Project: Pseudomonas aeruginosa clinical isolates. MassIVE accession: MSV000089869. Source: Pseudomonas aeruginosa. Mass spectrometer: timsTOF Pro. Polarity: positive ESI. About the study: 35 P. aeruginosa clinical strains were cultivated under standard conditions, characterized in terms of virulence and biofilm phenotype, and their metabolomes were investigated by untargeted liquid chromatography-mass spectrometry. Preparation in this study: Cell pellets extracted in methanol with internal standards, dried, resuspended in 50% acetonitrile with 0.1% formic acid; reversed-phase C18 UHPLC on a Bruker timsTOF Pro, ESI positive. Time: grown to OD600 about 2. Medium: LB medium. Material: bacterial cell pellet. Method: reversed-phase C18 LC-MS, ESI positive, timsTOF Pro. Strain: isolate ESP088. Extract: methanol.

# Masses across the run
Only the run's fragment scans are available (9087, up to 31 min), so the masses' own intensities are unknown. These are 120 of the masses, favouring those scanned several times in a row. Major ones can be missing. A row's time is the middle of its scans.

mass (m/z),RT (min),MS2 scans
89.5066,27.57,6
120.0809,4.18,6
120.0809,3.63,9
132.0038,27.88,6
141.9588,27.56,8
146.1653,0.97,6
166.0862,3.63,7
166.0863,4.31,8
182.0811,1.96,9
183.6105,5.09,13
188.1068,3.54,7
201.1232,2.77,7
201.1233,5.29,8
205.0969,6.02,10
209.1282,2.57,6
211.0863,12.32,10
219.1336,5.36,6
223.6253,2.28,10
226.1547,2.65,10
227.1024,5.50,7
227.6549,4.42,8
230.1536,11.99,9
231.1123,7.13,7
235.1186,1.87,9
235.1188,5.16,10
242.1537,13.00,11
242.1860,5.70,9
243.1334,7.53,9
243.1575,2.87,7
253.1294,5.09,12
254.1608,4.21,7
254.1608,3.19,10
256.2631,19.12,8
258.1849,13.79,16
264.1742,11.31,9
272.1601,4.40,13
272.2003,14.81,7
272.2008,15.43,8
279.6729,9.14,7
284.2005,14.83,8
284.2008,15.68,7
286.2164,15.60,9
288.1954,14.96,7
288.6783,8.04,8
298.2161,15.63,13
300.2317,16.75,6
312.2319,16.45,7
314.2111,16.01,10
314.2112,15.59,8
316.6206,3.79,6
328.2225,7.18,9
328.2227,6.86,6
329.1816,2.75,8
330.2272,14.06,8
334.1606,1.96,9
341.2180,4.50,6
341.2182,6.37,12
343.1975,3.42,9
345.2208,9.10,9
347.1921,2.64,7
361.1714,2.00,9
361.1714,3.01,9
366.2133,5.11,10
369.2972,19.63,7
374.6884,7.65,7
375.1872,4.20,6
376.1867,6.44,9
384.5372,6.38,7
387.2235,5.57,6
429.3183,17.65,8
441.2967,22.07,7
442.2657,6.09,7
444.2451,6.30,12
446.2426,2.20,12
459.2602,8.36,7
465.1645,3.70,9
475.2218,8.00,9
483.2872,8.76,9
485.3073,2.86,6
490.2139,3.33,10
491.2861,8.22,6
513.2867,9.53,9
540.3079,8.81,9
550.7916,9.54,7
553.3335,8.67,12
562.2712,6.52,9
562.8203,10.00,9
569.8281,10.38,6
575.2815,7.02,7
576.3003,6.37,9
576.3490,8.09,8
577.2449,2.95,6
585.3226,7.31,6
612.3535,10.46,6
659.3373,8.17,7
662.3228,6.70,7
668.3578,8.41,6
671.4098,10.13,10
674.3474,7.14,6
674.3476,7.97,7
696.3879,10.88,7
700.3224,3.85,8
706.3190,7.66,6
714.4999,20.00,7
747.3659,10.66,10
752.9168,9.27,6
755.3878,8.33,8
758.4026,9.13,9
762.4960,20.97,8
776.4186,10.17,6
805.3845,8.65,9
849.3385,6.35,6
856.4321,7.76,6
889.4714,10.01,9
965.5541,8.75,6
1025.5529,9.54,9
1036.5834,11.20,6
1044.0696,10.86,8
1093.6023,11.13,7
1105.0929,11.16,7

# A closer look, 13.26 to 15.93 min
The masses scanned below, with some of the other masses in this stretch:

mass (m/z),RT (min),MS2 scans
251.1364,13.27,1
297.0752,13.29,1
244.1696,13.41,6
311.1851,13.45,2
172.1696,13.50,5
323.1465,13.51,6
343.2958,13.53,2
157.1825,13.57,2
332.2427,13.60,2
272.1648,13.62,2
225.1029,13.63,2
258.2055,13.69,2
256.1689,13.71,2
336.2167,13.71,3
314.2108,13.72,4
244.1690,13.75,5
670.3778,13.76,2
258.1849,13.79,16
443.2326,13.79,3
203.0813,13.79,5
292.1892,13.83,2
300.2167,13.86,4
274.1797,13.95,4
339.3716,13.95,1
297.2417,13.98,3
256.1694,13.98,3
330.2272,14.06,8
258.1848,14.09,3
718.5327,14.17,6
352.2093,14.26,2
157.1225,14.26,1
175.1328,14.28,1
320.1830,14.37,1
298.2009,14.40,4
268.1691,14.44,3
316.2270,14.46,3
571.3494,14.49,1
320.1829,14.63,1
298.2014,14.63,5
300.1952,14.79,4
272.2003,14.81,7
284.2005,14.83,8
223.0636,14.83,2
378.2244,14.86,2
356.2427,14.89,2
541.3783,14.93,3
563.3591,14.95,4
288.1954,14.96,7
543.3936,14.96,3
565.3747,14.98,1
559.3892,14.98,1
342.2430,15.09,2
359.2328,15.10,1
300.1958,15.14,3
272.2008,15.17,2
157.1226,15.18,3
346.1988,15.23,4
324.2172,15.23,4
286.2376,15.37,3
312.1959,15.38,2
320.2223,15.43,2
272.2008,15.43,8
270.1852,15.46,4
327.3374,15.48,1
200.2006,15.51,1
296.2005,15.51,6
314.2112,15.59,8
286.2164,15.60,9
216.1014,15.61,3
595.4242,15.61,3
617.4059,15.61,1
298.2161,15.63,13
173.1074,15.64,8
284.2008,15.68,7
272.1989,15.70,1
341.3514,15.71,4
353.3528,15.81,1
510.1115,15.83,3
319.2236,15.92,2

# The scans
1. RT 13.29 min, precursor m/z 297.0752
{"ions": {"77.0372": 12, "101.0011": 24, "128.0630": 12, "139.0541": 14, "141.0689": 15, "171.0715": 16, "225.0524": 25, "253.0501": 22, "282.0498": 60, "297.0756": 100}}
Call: Likely formula C17H12O5 ([M+H]+, ion C17H13O5+).

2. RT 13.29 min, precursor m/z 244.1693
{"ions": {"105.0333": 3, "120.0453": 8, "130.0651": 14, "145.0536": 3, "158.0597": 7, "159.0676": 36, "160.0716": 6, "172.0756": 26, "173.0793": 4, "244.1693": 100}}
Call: [M+H]+ of C16H21NO: HHQ, CCCCCCCc1cc(=O)c2ccccc2[nH]1. Confidence 0.94. Class: Quinolines and derivatives.
Peaks:
- m/z 244.1693 C16H22NO+ precursor
- m/z 172.0756 C11H10NO+ (*CCc1cc(=O)c2ccccc2[nH]1)
- m/z 159.0676 C10H9NO+•
- m/z 158.0597 C10H8NO+ (*Cc1cc(=O)c2ccccc2[nH]1)
- m/z 130.0651 C9H8N+ loss of C7H14O
- m/z 120.0453 C7H6NO+ loss of C9H16
- m/z 105.0333 C7H5O+ loss of C9H17N
Structure candidates for C16H21NO [M+H]+, most likely first:
- 0.94 HHQ, CCCCCCCc1cc(=O)c2ccccc2[nH]1
- 0.06 something else

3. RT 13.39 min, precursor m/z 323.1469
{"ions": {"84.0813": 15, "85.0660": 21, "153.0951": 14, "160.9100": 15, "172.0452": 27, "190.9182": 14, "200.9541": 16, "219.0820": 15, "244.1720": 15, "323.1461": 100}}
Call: By mass alone: 84.0813 C5H10N+.

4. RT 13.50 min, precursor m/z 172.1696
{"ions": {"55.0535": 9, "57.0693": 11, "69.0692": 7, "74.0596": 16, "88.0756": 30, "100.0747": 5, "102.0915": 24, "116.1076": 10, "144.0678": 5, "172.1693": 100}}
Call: Likely formula C10H21NO ([M+H]+, ion C10H22NO+). Confidence 0.92.
Peaks:
- m/z 172.1693 C10H22NO+ precursor
- m/z 116.1076 C6H14NO+ loss of C4H8
- m/z 102.0915 C5H12NO+ loss of C5H10
- m/z 88.0756 C4H10NO+ loss of C6H12
- m/z 74.0596 C3H8NO+ loss of C7H14
- m/z 69.0692 C5H9+ loss of C5H13NO
- m/z 57.0693 C4H9+ loss of C6H13NO
- m/z 55.0535 C4H7+ loss of C6H15NO
Structure candidates for C10H21NO [M+H]+, most likely first:
- 0.38 Decanamide, CCCCCCCCCC(N)=O
- 0.62 something else

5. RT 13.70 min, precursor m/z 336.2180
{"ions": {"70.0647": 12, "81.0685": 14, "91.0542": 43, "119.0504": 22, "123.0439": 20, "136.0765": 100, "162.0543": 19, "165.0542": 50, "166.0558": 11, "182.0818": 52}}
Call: [M+H]+ of C19H29NO4. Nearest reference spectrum C10:0 N-Acyl Tyrosine, CCCCCCCCCC(=O)NC(Cc1ccc(O)cc1)C(=O)O; the fit is partial, so an isomer is as likely. Compound class: Carboxylic acids and derivatives.
Peaks:
- m/z 182.0818 C9H12NO3+ loss of C10H18O
- m/z 165.0542 C9H9O3+ loss of C10H21NO
- m/z 136.0765 C8H10NO+
- m/z 123.0439 C7H7O2+
- m/z 91.0542 C7H7+

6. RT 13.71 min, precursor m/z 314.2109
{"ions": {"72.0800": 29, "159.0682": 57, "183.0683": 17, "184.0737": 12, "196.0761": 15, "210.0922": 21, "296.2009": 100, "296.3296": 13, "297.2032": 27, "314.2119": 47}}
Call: Likely formula C20H27NO2 ([M+H]+, ion C20H28NO2+). Confidence 0.95. Class: Quinolines and derivatives.
Peaks:
- m/z 314.2119 C20H28NO2+ precursor
- m/z 296.2009 C20H26NO+ loss of H2O
- m/z 183.0683 C12H9NO+•
- m/z 159.0682 C10H9NO+•
- m/z 72.0800 C4H10N+

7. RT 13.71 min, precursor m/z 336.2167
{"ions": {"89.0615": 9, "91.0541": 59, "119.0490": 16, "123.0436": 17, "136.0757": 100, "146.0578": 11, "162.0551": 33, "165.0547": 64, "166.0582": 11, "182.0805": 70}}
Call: [M+H]+ of C19H29NO4. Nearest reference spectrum C10:0 N-Acyl Tyrosine, CCCCCCCCCC(=O)NC(Cc1ccc(O)cc1)C(=O)O; the fit is partial, so an isomer is as likely. Class: Organic acids and derivatives / Carboxylic acids and derivatives.
Peaks:
- m/z 182.0805 C9H12NO3+ loss of C10H18O
- m/z 165.0547 C9H9O3+ loss of C10H21NO
- m/z 136.0757 C8H10NO+
- m/z 123.0436 C7H7O2+
- m/z 119.0490 C8H7O+
- m/z 91.0541 C7H7+

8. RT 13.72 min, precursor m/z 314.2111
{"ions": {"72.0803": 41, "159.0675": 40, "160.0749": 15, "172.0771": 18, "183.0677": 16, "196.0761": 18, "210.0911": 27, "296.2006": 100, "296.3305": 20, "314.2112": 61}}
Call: Likely formula C20H27NO2 ([M+H]+, ion C20H28NO2+). Confidence 0.94. Class: Quinolines and derivatives.
Peaks:
- m/z 314.2112 C20H28NO2+ precursor
- m/z 296.2006 C20H26NO+ loss of H2O
- m/z 183.0677 C12H9NO+•
- m/z 160.0749 C10H10NO+ loss of C10H18O
- m/z 159.0675 C10H9NO+•
- m/z 72.0803 C4H10N+

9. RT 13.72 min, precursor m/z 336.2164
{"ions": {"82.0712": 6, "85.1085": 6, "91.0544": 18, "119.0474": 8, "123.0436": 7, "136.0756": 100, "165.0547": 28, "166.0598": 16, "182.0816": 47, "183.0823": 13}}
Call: [M+H]+ of C19H29NO4. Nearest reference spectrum C10:0 N-Acyl Tyrosine, CCCCCCCCCC(=O)NC(Cc1ccc(O)cc1)C(=O)O; the fit is partial, so an isomer is as likely. Belongs to Organic acids and derivatives > Carboxylic acids and derivatives.
Peaks:
- m/z 182.0816 C9H12NO3+ loss of C10H18O
- m/z 165.0547 C9H9O3+ loss of C10H21NO
- m/z 136.0756 C8H10NO+
- m/z 123.0436 C7H7O2+
- m/z 91.0544 C7H7+

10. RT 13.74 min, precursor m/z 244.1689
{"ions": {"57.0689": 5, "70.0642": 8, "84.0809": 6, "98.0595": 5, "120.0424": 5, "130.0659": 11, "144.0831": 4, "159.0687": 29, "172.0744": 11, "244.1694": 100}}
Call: Likely formula C16H21NO ([M+H]+, ion C16H22NO+). Confidence 0.93. Class: Quinolines and derivatives.
Peaks:
- m/z 244.1694 C16H22NO+ precursor
- m/z 159.0687 C10H9NO+•
- m/z 130.0659 C9H8N+ loss of C7H14O
- m/z 98.0595 C5H8NO+ loss of C11H14
- m/z 84.0809 C5H10N+ loss of C11H12O
- m/z 70.0642 C4H8N+ loss of C12H14O
- m/z 57.0689 C4H9+ loss of C12H13NO
Structure candidates for C16H21NO [M+H]+, most likely first:
- 0.20 HHQ, CCCCCCCc1cc(=O)c2ccccc2[nH]1
- 0.04 2-(5-methylhexyl)-1H-quinolin-4-one, CC(C)CCCCc1cc(=O)c2ccccc2[nH]1
- 0.76 something else

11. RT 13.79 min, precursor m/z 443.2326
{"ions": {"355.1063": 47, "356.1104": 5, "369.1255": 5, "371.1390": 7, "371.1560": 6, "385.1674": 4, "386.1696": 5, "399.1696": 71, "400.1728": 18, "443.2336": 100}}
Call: Ion formula C28H31N2O3+; adduct and structure open. Confidence 1.00. Class: Benzopyrans.
Peaks:
- m/z 443.2336 C28H31N2O3+ precursor
- m/z 399.1696 C25H23N2O3+ loss of C3H8
- m/z 371.1390 C23H19N2O3+ loss of C5H12

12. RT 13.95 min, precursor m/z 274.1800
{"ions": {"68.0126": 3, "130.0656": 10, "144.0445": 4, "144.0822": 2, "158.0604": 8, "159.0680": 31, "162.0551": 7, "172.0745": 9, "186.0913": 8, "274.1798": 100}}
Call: Likely formula C17H23NO2 ([M+H]+, ion C17H24NO2+). Confidence 0.97. Class: Quinolines and derivatives.
Peaks:
- m/z 274.1798 C17H24NO2+ precursor
- m/z 186.0913 C12H12NO+ loss of C5H12O
- m/z 162.0551 C9H8NO2+ loss of C8H16
- m/z 159.0680 C10H9NO+•
- m/z 158.0604 C10H8NO+ loss of C7H16O
- m/z 144.0445 C9H6NO+ loss of C8H18O
- m/z 130.0656 C9H8N+ loss of C8H16O2
- m/z 68.0126 C3H2NO+
Structure candidates for C17H23NO2 [M+H]+, most likely first:
- 0.23 2-n-octyl-4-hydroxyquinoline N-oxide, CCCCCCCCc1cc(O)c2ccccc2[n+]1[O-]
- 0.03 2-heptyl-1-methoxy-4(1H)-quinolinone, CCCCCCCc1cc(=O)c2ccccc2n1OC
- 0.74 something else

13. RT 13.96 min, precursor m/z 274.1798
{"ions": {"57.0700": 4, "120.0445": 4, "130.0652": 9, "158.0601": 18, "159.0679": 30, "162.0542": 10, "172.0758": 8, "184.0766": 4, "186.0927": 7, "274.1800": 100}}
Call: Likely formula C17H23NO2 ([M+H]+, ion C17H24NO2+). Confidence 0.97. Class: Quinolines and derivatives.
Peaks:
- m/z 274.1800 C17H24NO2+ precursor
- m/z 172.0758 C11H10NO+ loss of C6H14O
- m/z 162.0542 C9H8NO2+ loss of C8H16
- m/z 159.0679 C10H9NO+•
- m/z 158.0601 C10H8NO+ loss of C7H16O
- m/z 130.0652 C9H8N+ loss of C8H16O2
- m/z 120.0445 C7H6NO+ loss of C10H18O
- m/z 57.0700 C4H9+
Structure candidates for C17H23NO2 [M+H]+, most likely first:
- 0.23 2-n-octyl-4-hydroxyquinoline N-oxide, CCCCCCCCc1cc(O)c2ccccc2[n+]1[O-]
- 0.03 2-heptyl-1-methoxy-4(1H)-quinolinone, CCCCCCCc1cc(=O)c2ccccc2n1OC
- 0.74 something else

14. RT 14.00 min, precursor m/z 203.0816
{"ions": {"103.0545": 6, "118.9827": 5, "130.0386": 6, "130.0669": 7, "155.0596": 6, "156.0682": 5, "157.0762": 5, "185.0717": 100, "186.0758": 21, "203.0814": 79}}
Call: Level 2: Vasicinone | C11H10N2O2 | [M+H]+ | O=c1c2ccccc2nc2n1CCC2O. Class: Diazanaphthalenes.
Peaks:
- m/z 203.0814 C11H11N2O2+ precursor
- m/z 185.0717 C11H9N2O+ loss of H2O
- m/z 157.0762 C10H9N2+ loss of CH2O2
- m/z 155.0596 C10H7N2+ loss of CH4O2
- m/z 103.0545 C8H7+ loss of C3H4N2O2

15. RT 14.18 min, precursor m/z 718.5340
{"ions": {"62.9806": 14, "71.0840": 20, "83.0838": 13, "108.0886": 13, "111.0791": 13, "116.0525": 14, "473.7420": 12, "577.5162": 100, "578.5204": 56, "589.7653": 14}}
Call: Fragments are those of a phosphatidylethanolamine. Mass fits PE 34:1, C39H76NO8P, as [M+H]+.

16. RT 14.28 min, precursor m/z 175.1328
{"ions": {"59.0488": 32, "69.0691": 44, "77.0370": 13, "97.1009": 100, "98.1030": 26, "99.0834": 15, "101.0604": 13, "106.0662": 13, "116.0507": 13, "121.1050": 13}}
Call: Likely formula C9H18O3 ([M+H]+, ion C9H19O3+). Confidence 0.89.
Peaks:
- m/z 101.0604 C5H9O2+ loss of C4H10O
- m/z 97.1009 C7H13+ loss of C2H6O3
- m/z 69.0691 C5H9+ loss of C4H10O3
- m/z 59.0488 C3H7O+ loss of C6H12O2

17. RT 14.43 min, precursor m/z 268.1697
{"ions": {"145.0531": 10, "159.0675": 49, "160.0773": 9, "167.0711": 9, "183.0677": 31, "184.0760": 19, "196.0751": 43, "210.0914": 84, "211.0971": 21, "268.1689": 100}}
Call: Likely formula C18H21NO ([M+H]+, ion C18H22NO+). Confidence 0.82. Class: Quinolines and derivatives.
Peaks:
- m/z 268.1689 C18H22NO+ precursor
- m/z 210.0914 C14H12NO+ loss of C4H10
- m/z 196.0751 C13H10NO+ loss of C5H12
- m/z 184.0760 C12H10NO+ loss of C6H12
- m/z 183.0677 C12H9NO+•
- m/z 159.0675 C10H9NO+•
- m/z 145.0531 C9H7NO+•
Structure candidates for C18H21NO [M+H]+, most likely first:
- 0.11 CCCCCC=CC=Cc1cc(=O)c2ccccc2[nH]1 (in silico)
- 0.05 CCCCC=C1CC1c1[nH]c2ccccc2c(=O)c1C
- 0.84 something else

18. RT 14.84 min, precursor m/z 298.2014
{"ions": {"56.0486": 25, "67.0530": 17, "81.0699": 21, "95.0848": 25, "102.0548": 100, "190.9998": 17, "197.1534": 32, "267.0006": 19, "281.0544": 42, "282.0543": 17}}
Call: [M+H]+ of C16H27NO4; probably 3-oxo-C12 homoserine lactone, CCCCCCCCCC(=O)CC(=O)NC1CCOC1=O or a near isomer.

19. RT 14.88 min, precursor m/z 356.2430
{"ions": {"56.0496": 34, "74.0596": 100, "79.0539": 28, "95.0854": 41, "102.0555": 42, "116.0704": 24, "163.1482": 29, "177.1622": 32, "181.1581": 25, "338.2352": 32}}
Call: Ion formula C19H34NO5+; adduct and structure open. Confidence 1.00.
Peaks:
- m/z 181.1581 C12H21O+ loss of C7H13NO4
- m/z 163.1482 C12H19+ loss of C7H15NO5
- m/z 116.0704 C5H10NO2+
- m/z 102.0555 C4H8NO2+
- m/z 95.0854 C7H11+
- m/z 79.0539 C6H7+
- m/z 74.0596 C3H8NO+
- m/z 56.0496 C3H6N+

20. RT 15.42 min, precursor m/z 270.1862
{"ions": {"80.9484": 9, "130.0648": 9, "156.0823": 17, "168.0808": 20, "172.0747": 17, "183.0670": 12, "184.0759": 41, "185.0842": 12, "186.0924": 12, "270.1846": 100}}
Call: By mass alone: 130.0648 C9H8N+.

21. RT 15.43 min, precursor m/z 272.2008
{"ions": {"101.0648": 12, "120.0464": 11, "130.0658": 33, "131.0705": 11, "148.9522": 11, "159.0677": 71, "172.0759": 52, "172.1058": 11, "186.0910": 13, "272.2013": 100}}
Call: [M+H]+ of C18H25NO; probably 2-Nonylquinolin-4(1h)-One, CCCCCCCCCc1cc(=O)c2ccccc2[nH]1 or a near isomer. Confidence 0.70. Class: Quinolines and derivatives. A better scan would help confirm this.
Peaks:
- m/z 272.2013 C18H26NO+ precursor
- m/z 186.0910 C12H12NO+ loss of C6H14
- m/z 172.0759 C11H10NO+ loss of C7H16
- m/z 159.0677 C10H9NO+•
- m/z 130.0658 C9H8N+ loss of C9H18O
Structure candidates for C18H25NO [M+H]+, most likely first:
- 0.38 2-Nonylquinolin-4(1h)-One, CCCCCCCCCc1cc(=O)c2ccccc2[nH]1
- 0.62 something else

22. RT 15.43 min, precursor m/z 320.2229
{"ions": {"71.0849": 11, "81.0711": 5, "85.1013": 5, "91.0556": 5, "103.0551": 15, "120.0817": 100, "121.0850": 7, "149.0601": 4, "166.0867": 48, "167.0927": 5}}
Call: Likely formula C19H29NO3 ([M+H]+, ion C19H30NO3+). A better scan would help confirm this. Confidence 0.84.
Peaks:
- m/z 166.0867 C9H12NO2+ loss of C10H18O
- m/z 149.0601 C9H9O2+ loss of C10H21NO
- m/z 120.0817 C8H10N+
- m/z 103.0551 C8H7+
- m/z 85.1013 C6H13+
- m/z 71.0849 C5H11+

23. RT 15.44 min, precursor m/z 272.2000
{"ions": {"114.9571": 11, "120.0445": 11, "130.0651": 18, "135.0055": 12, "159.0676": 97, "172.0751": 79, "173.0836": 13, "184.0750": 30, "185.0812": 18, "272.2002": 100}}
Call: By mass alone: 130.0651 C9H8N+.

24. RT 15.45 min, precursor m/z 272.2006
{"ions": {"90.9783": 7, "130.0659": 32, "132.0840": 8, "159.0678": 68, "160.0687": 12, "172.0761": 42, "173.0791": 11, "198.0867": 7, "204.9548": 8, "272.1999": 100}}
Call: [M+H]+ of C18H25NO; probably 2-Nonylquinolin-4(1h)-One, CCCCCCCCCc1cc(=O)c2ccccc2[nH]1 or a near isomer. A better scan would help confirm this. Confidence 0.70.
Peaks:
- m/z 272.1999 C18H26NO+ precursor
- m/z 172.0761 C11H10NO+ loss of C7H16
- m/z 159.0678 C10H9NO+•
- m/z 130.0659 C9H8N+ loss of C9H18O
Structure candidates for C18H25NO [M+H]+, most likely first:
- 0.38 2-Nonylquinolin-4(1h)-One, CCCCCCCCCc1cc(=O)c2ccccc2[nH]1
- 0.62 something else

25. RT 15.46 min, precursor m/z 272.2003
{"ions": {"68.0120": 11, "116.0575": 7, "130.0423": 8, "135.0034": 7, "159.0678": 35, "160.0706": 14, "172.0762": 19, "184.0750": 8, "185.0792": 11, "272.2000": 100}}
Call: [M+H]+ of C18H25NO; probably 2-Nonylquinolin-4(1h)-One, CCCCCCCCCc1cc(=O)c2ccccc2[nH]1 or a near isomer.

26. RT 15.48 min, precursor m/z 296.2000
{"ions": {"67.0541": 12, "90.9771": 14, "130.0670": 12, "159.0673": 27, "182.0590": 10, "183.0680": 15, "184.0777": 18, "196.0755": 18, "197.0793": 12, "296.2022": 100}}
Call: Best ion formula, uncertain: C20H26NO+.

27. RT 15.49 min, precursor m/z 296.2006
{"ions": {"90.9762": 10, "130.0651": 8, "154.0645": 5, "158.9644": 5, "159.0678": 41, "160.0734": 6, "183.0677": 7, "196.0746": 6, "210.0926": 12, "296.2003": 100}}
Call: Best ion formula, uncertain: C20H26NO+. Confidence 0.84.
Peaks:
- m/z 296.2003 C20H26NO+ precursor
- m/z 183.0677 C12H9NO+•
- m/z 159.0678 C10H9NO+•
- m/z 154.0645 C11H8N+ loss of C9H18O
- m/z 130.0651 C9H8N+ loss of C11H18O

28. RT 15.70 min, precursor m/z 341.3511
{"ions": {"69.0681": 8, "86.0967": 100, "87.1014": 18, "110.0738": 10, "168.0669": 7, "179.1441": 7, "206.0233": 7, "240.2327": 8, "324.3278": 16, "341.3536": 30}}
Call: Likely formula C21H44N2O ([M+H]+, ion C21H45N2O+). Confidence 0.83.
Peaks:
- m/z 341.3536 C21H45N2O+ precursor
- m/z 324.3278 C21H42NO+ loss of NH3
- m/z 240.2327 C15H30NO+ loss of C6H15N
- m/z 179.1441 C12H19O+
- m/z 86.0967 C5H12N+

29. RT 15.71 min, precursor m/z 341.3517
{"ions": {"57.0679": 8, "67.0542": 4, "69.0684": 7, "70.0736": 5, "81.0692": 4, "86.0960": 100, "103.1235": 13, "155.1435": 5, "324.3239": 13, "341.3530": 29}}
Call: Likely formula C21H44N2O ([M+H]+, ion C21H45N2O+). Confidence 0.92. Class: Fatty Acyls.
Peaks:
- m/z 341.3530 C21H45N2O+ precursor
- m/z 155.1435 C10H19O+ loss of C11H26N2
- m/z 103.1235 C5H15N2+
- m/z 86.0960 C5H12N+
- m/z 81.0692 C6H9+
- m/z 67.0542 C5H7+
Structure candidates for C21H44N2O [M+H]+, most likely first:
- 0.11 N-(5-aminopentyl)hexadecanamide, CCCCCCCCCCCCCCCC(=O)NCCCCCN (in silico)
- 0.89 something else

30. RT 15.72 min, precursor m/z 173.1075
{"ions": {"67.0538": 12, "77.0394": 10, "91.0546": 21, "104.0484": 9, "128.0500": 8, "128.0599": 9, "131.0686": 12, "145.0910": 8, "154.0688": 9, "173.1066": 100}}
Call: Best ion formula, uncertain: C11H13N2+.

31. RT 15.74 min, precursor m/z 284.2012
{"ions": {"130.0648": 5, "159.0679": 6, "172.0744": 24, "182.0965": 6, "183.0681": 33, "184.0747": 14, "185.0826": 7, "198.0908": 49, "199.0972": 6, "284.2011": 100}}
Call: Ion formula C19H26NO+; adduct and structure open. A better scan would help confirm this.

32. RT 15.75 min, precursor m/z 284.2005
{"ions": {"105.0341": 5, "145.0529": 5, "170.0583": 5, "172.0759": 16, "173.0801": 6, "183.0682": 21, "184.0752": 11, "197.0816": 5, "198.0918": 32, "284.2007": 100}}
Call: Candidate ion formulas, none certain: C19H26NO+ 0.87. The first would be C19H25NO as [M+H]+. Assuming C19H26NO+: peaks explained: 198.0918 C13H12NO+, 184.0752 C12H10NO+, 172.0759 C11H10NO+, 105.0341 C7H5O+.

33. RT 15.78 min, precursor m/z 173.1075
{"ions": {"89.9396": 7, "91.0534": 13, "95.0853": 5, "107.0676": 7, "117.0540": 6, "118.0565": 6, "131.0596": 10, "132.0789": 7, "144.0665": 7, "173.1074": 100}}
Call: Best ion formula, uncertain: C11H13N2+.

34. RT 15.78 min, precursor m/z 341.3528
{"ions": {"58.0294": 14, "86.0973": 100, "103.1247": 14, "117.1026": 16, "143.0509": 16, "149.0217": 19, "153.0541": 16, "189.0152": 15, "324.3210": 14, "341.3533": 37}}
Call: Likely formula C21H44N2O ([M+H]+, ion C21H45N2O+).

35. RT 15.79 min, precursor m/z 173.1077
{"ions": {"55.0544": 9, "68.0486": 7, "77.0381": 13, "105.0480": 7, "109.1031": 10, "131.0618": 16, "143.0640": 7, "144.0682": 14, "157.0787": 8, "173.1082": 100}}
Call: Best ion formula, uncertain: C11H13N2+. A better scan would help confirm this.

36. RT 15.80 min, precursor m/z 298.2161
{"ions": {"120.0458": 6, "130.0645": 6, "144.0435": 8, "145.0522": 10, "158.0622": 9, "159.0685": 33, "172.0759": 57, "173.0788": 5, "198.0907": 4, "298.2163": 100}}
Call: Likely formula C20H27NO ([M+H]+, ion C20H28NO+). A better scan would help confirm this. Confidence 0.76.
Peaks:
- m/z 298.2163 C20H28NO+ precursor
- m/z 198.0907 C13H12NO+ loss of C7H16
- m/z 172.0759 C11H10NO+ loss of C9H18
- m/z 159.0685 C10H9NO+•
- m/z 145.0522 C9H7NO+•
- m/z 144.0435 C9H6NO+ loss of C11H22
- m/z 130.0645 C9H8N+ loss of C11H20O
Structure candidates for C20H27NO [M+H]+, most likely first:
- 0.12 2-undec-3-enyl-1H-quinolin-4-one, CCCCCCCC=CCCc1cc(=O)c2ccccc2[nH]1
- 0.07 2-[(Z)-undec-4-enyl]-1H-quinolin-4-one, CCCCCCC=CCCCc1cc(=O)c2ccccc2[nH]1
- 0.81 something else

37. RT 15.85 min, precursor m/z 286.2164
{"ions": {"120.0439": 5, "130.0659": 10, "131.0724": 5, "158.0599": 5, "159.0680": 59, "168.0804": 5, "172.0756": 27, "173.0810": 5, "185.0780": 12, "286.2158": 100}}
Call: Tentatively 2-Decyl-1H-quinolin-4-one, CCCCCCCCCCc1cc(=O)c2ccccc2[nH]1 or a related isomer (C19H27NO, [M+H]+). Confidence 0.56. Class: Quinolines and derivatives.
Peaks:
- m/z 286.2158 C19H28NO+ precursor
- m/z 172.0756 C11H10NO+ loss of C8H18
- m/z 159.0680 C10H9NO+•
- m/z 158.0599 C10H8NO+ loss of C9H20
- m/z 130.0659 C9H8N+ loss of C10H20O
- m/z 120.0439 C7H6NO+ loss of C12H22

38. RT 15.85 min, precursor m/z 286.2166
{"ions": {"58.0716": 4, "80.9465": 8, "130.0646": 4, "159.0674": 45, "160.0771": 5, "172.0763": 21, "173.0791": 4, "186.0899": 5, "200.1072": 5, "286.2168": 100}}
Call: Likely formula C19H27NO ([M+H]+, ion C19H28NO+). A better scan would help confirm this. Confidence 0.84.
Peaks:
- m/z 286.2168 C19H28NO+ precursor
- m/z 200.1072 C13H14NO+ loss of C6H14
- m/z 172.0763 C11H10NO+ loss of C8H18
- m/z 159.0674 C10H9NO+•
- m/z 130.0646 C9H8N+ loss of C10H20O
Structure candidates for C19H27NO [M+H]+, most likely first:
- 0.39 2-Decyl-1H-quinolin-4-one, CCCCCCCCCCc1cc(=O)c2ccccc2[nH]1
- 0.61 something else

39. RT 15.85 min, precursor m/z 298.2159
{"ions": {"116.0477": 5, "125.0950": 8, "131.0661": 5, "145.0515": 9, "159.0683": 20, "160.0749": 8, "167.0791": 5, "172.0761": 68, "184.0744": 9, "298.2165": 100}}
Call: Likely formula C20H27NO ([M+H]+, ion C20H28NO+). A better scan would help confirm this. Confidence 0.76.
Peaks:
- m/z 298.2165 C20H28NO+ precursor
- m/z 172.0761 C11H10NO+ loss of C9H18
- m/z 160.0749 C10H10NO+ loss of C10H18
- m/z 159.0683 C10H9NO+•
- m/z 145.0515 C9H7NO+•
Structure candidates for C20H27NO [M+H]+, most likely first:
- 0.12 2-undec-3-enyl-1H-quinolin-4-one, CCCCCCCC=CCCc1cc(=O)c2ccccc2[nH]1
- 0.07 2-[(Z)-undec-4-enyl]-1H-quinolin-4-one, CCCCCCC=CCCCc1cc(=O)c2ccccc2[nH]1
- 0.81 something else

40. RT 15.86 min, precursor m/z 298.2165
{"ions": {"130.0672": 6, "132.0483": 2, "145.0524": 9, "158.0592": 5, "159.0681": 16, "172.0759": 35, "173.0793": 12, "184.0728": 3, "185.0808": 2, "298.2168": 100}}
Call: Likely formula C20H27NO ([M+H]+, ion C20H28NO+). A better scan would help confirm this. Confidence 0.76.
Peaks:
- m/z 298.2168 C20H28NO+ precursor
- m/z 172.0759 C11H10NO+ loss of C9H18
- m/z 159.0681 C10H9NO+•
- m/z 158.0592 C10H8NO+ loss of C10H20
- m/z 145.0524 C9H7NO+•
Structure candidates for C20H27NO [M+H]+, most likely first:
- 0.12 2-undec-3-enyl-1H-quinolin-4-one, CCCCCCCC=CCCc1cc(=O)c2ccccc2[nH]1
- 0.07 2-[(Z)-undec-4-enyl]-1H-quinolin-4-one, CCCCCCC=CCCCc1cc(=O)c2ccccc2[nH]1
- 0.81 something else

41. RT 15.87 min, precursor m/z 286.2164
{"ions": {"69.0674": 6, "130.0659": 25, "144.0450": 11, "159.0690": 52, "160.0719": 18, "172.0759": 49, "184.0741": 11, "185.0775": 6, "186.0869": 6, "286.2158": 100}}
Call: Likely formula C19H27NO ([M+H]+, ion C19H28NO+). Confidence 0.80. Class: Quinolines and derivatives. A better scan would help confirm this.
Peaks:
- m/z 286.2158 C19H28NO+ precursor
- m/z 172.0759 C11H10NO+ loss of C8H18
- m/z 159.0690 C10H9NO+•
- m/z 144.0450 C9H6NO+ loss of C10H22
- m/z 130.0659 C9H8N+ loss of C10H20O
Structure candidates for C19H27NO [M+H]+, most likely first:
- 0.46 2-Decyl-1H-quinolin-4-one, CCCCCCCCCCc1cc(=O)c2ccccc2[nH]1
- 0.54 something else

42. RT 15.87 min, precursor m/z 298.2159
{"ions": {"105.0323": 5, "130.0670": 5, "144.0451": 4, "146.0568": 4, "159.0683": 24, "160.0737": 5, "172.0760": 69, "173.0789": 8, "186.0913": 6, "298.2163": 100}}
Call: Likely formula C20H27NO ([M+H]+, ion C20H28NO+). A better scan would help confirm this. Confidence 0.92.
Peaks:
- m/z 298.2163 C20H28NO+ precursor
- m/z 186.0913 C12H12NO+ loss of C8H16
- m/z 172.0760 C11H10NO+ loss of C9H18
- m/z 159.0683 C10H9NO+•
- m/z 144.0451 C9H6NO+ loss of C11H22
Structure candidates for C20H27NO [M+H]+, most likely first:
- 0.29 2-[(Z)-undec-4-enyl]-1H-quinolin-4-one, CCCCCCC=CCCCc1cc(=O)c2ccccc2[nH]1
- 0.04 2-undec-3-enyl-1H-quinolin-4-one, CCCCCCCC=CCCc1cc(=O)c2ccccc2[nH]1
- 0.03 3-ethyl-2-[(E)-non-2-enyl]-3H-quinolin-4-one, CCCCCCC=CCC1=Nc2ccccc2C(=O)C1CC
- 0.64 something else

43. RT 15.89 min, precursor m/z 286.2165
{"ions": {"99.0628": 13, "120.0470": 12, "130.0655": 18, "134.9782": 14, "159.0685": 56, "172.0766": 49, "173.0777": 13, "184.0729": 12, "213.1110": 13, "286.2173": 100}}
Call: [M+H]+ of C19H27NO; probably 2-Decyl-1H-quinolin-4-one, CCCCCCCCCCc1cc(=O)c2ccccc2[nH]1 or a near isomer. Confidence 0.70. Class: Quinolines and derivatives.
Peaks:
- m/z 286.2173 C19H28NO+ precursor
- m/z 172.0766 C11H10NO+ loss of C8H18
- m/z 159.0685 C10H9NO+•
- m/z 130.0655 C9H8N+ loss of C10H20O

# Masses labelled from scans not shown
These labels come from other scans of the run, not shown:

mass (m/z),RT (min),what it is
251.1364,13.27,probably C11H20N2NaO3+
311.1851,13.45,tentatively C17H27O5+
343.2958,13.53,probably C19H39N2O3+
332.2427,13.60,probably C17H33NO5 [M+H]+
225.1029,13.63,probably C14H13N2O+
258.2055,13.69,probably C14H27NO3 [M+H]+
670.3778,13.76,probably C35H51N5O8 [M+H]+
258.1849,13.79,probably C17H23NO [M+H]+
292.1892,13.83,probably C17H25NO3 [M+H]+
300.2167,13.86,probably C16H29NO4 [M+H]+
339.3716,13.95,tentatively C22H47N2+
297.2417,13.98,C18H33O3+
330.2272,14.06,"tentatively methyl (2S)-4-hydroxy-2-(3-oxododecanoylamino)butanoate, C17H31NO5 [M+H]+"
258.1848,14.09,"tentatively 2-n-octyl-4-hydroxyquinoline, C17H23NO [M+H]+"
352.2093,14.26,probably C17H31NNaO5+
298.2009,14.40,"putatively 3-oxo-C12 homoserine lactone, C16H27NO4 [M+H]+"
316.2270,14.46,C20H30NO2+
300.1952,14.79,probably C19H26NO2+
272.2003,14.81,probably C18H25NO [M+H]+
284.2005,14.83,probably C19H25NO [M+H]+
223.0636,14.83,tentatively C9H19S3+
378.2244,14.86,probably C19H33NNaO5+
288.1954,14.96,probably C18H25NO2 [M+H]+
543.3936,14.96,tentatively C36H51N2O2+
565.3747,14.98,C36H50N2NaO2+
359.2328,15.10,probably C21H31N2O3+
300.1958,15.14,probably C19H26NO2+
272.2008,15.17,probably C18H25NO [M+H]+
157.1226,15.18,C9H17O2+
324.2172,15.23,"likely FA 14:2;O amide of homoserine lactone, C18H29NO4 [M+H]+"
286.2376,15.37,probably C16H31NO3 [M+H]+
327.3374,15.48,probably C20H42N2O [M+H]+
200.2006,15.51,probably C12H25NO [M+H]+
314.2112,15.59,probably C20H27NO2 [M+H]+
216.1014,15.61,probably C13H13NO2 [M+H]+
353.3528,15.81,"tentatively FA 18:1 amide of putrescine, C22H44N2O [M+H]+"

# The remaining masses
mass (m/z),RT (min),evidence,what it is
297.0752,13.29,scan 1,probably C17H12O5 [M+H]+
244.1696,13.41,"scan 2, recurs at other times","HHQ, C16H21NO [M+H]+ (perhaps background, or a peak's tail)"
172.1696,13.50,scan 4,probably C10H21NO [M+H]+
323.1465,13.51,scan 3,unknown
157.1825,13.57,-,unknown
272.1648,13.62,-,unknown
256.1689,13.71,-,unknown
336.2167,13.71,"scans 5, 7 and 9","tentatively C10:0 N-Acyl Tyrosine or an isomer, C19H29NO4 [M+H]+"
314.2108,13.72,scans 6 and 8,probably C20H27NO2 [M+H]+
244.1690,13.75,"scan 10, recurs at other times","probably C16H21NO [M+H]+ (perhaps background, or a peak's tail)"
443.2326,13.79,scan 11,C28H31N2O3+
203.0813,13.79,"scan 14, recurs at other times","putatively Vasicinone, C11H10N2O2 [M+H]+ (perhaps background, or a peak's tail)"
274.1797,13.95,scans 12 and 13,probably C17H23NO2 [M+H]+
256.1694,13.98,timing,probably [M+H-H2O]+ of the molecule that gives 274.1797 (C17H23NO2)
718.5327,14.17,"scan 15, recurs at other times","PE 34:1, C39H76NO8P [M+H]+ (perhaps background, or a peak's tail)"
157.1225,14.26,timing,probably [M+H-H2O]+ of the molecule that gives 175.1328 (C9H18O3)
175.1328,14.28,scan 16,probably C9H18O3 [M+H]+
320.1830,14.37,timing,probably [M+Na]+ of the molecule that gives 298.2009 (putatively 3-oxo-C12 homoserine lactone)
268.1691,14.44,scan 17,probably C18H21NO [M+H]+
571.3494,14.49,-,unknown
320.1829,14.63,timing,probably [M+Na]+ of the molecule that gives 298.2014 (likely 3-oxo-C12 homoserine lactone or an isomer)
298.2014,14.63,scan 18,"likely 3-oxo-C12 homoserine lactone or an isomer, C16H27NO4 [M+H]+"
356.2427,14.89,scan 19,C19H34NO5+
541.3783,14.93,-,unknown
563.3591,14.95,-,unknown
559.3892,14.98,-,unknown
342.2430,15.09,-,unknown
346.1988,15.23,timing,probably [M+Na]+ of the molecule that gives 324.2172 (likely FA 14:2;O amide of homoserine lactone)
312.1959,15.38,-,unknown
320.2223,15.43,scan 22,probably C19H29NO3 [M+H]+
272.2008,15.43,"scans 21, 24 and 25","likely 2-Nonylquinolin-4(1h)-One or an isomer, C18H25NO [M+H]+"
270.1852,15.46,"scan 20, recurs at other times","unknown (perhaps background, or a peak's tail)"
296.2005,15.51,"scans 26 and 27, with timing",probably [M+H-H2O]+ of the molecule that gives 314.2112 (C20H27NO2)
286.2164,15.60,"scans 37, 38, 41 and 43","likely 2-Decyl-1H-quinolin-4-one or an isomer, C19H27NO [M+H]+"
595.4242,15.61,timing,probably [2M+H]+ of the molecule that gives 298.2161 (C20H27NO)
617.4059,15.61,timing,probably [2M+Na]+ of the molecule that gives 298.2161 (C20H27NO)
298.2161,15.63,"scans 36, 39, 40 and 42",probably C20H27NO [M+H]+
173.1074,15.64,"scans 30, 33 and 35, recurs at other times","tentatively C11H13N2+ (perhaps background, or a peak's tail)"
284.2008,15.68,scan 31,probably C19H26NO+
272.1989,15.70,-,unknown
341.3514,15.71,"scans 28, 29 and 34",probably C21H44N2O [M+H]+
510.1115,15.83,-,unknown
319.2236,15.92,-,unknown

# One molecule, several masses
- At 13.95 min, 2 masses probably come from one molecule, C17H23NO2: 274.1797 [M+H]+ and 256.1694 [M+H-H2O]+.
- At 14.28 min, 2 masses probably come from one molecule, C9H18O3: 175.1328 [M+H]+ and 157.1225 [M+H-H2O]+.
- At 14.40 min, 2 masses probably come from one molecule, putatively 3-oxo-C12 homoserine lactone (C16H27NO4): 298.2009 [M+H]+ and 320.1830 [M+Na]+.
- At 14.63 min, 2 masses probably come from one molecule, likely 3-oxo-C12 homoserine lactone or an isomer (C16H27NO4): 298.2014 [M+H]+ and 320.1829 [M+Na]+.
- At 15.23 min, 2 masses probably come from one molecule, likely FA 14:2;O amide of homoserine lactone (C18H29NO4): 324.2172 [M+H]+ and 346.1988 [M+Na]+.
- At 15.59 min, 2 masses probably come from one molecule, C20H27NO2: 314.2112 [M+H]+ and 296.2005 [M+H-H2O]+.
- At 15.63 min, 3 masses probably come from one molecule, C20H27NO: 298.2161 [M+H]+, 595.4242 [2M+H]+ and 617.4059 [2M+Na]+.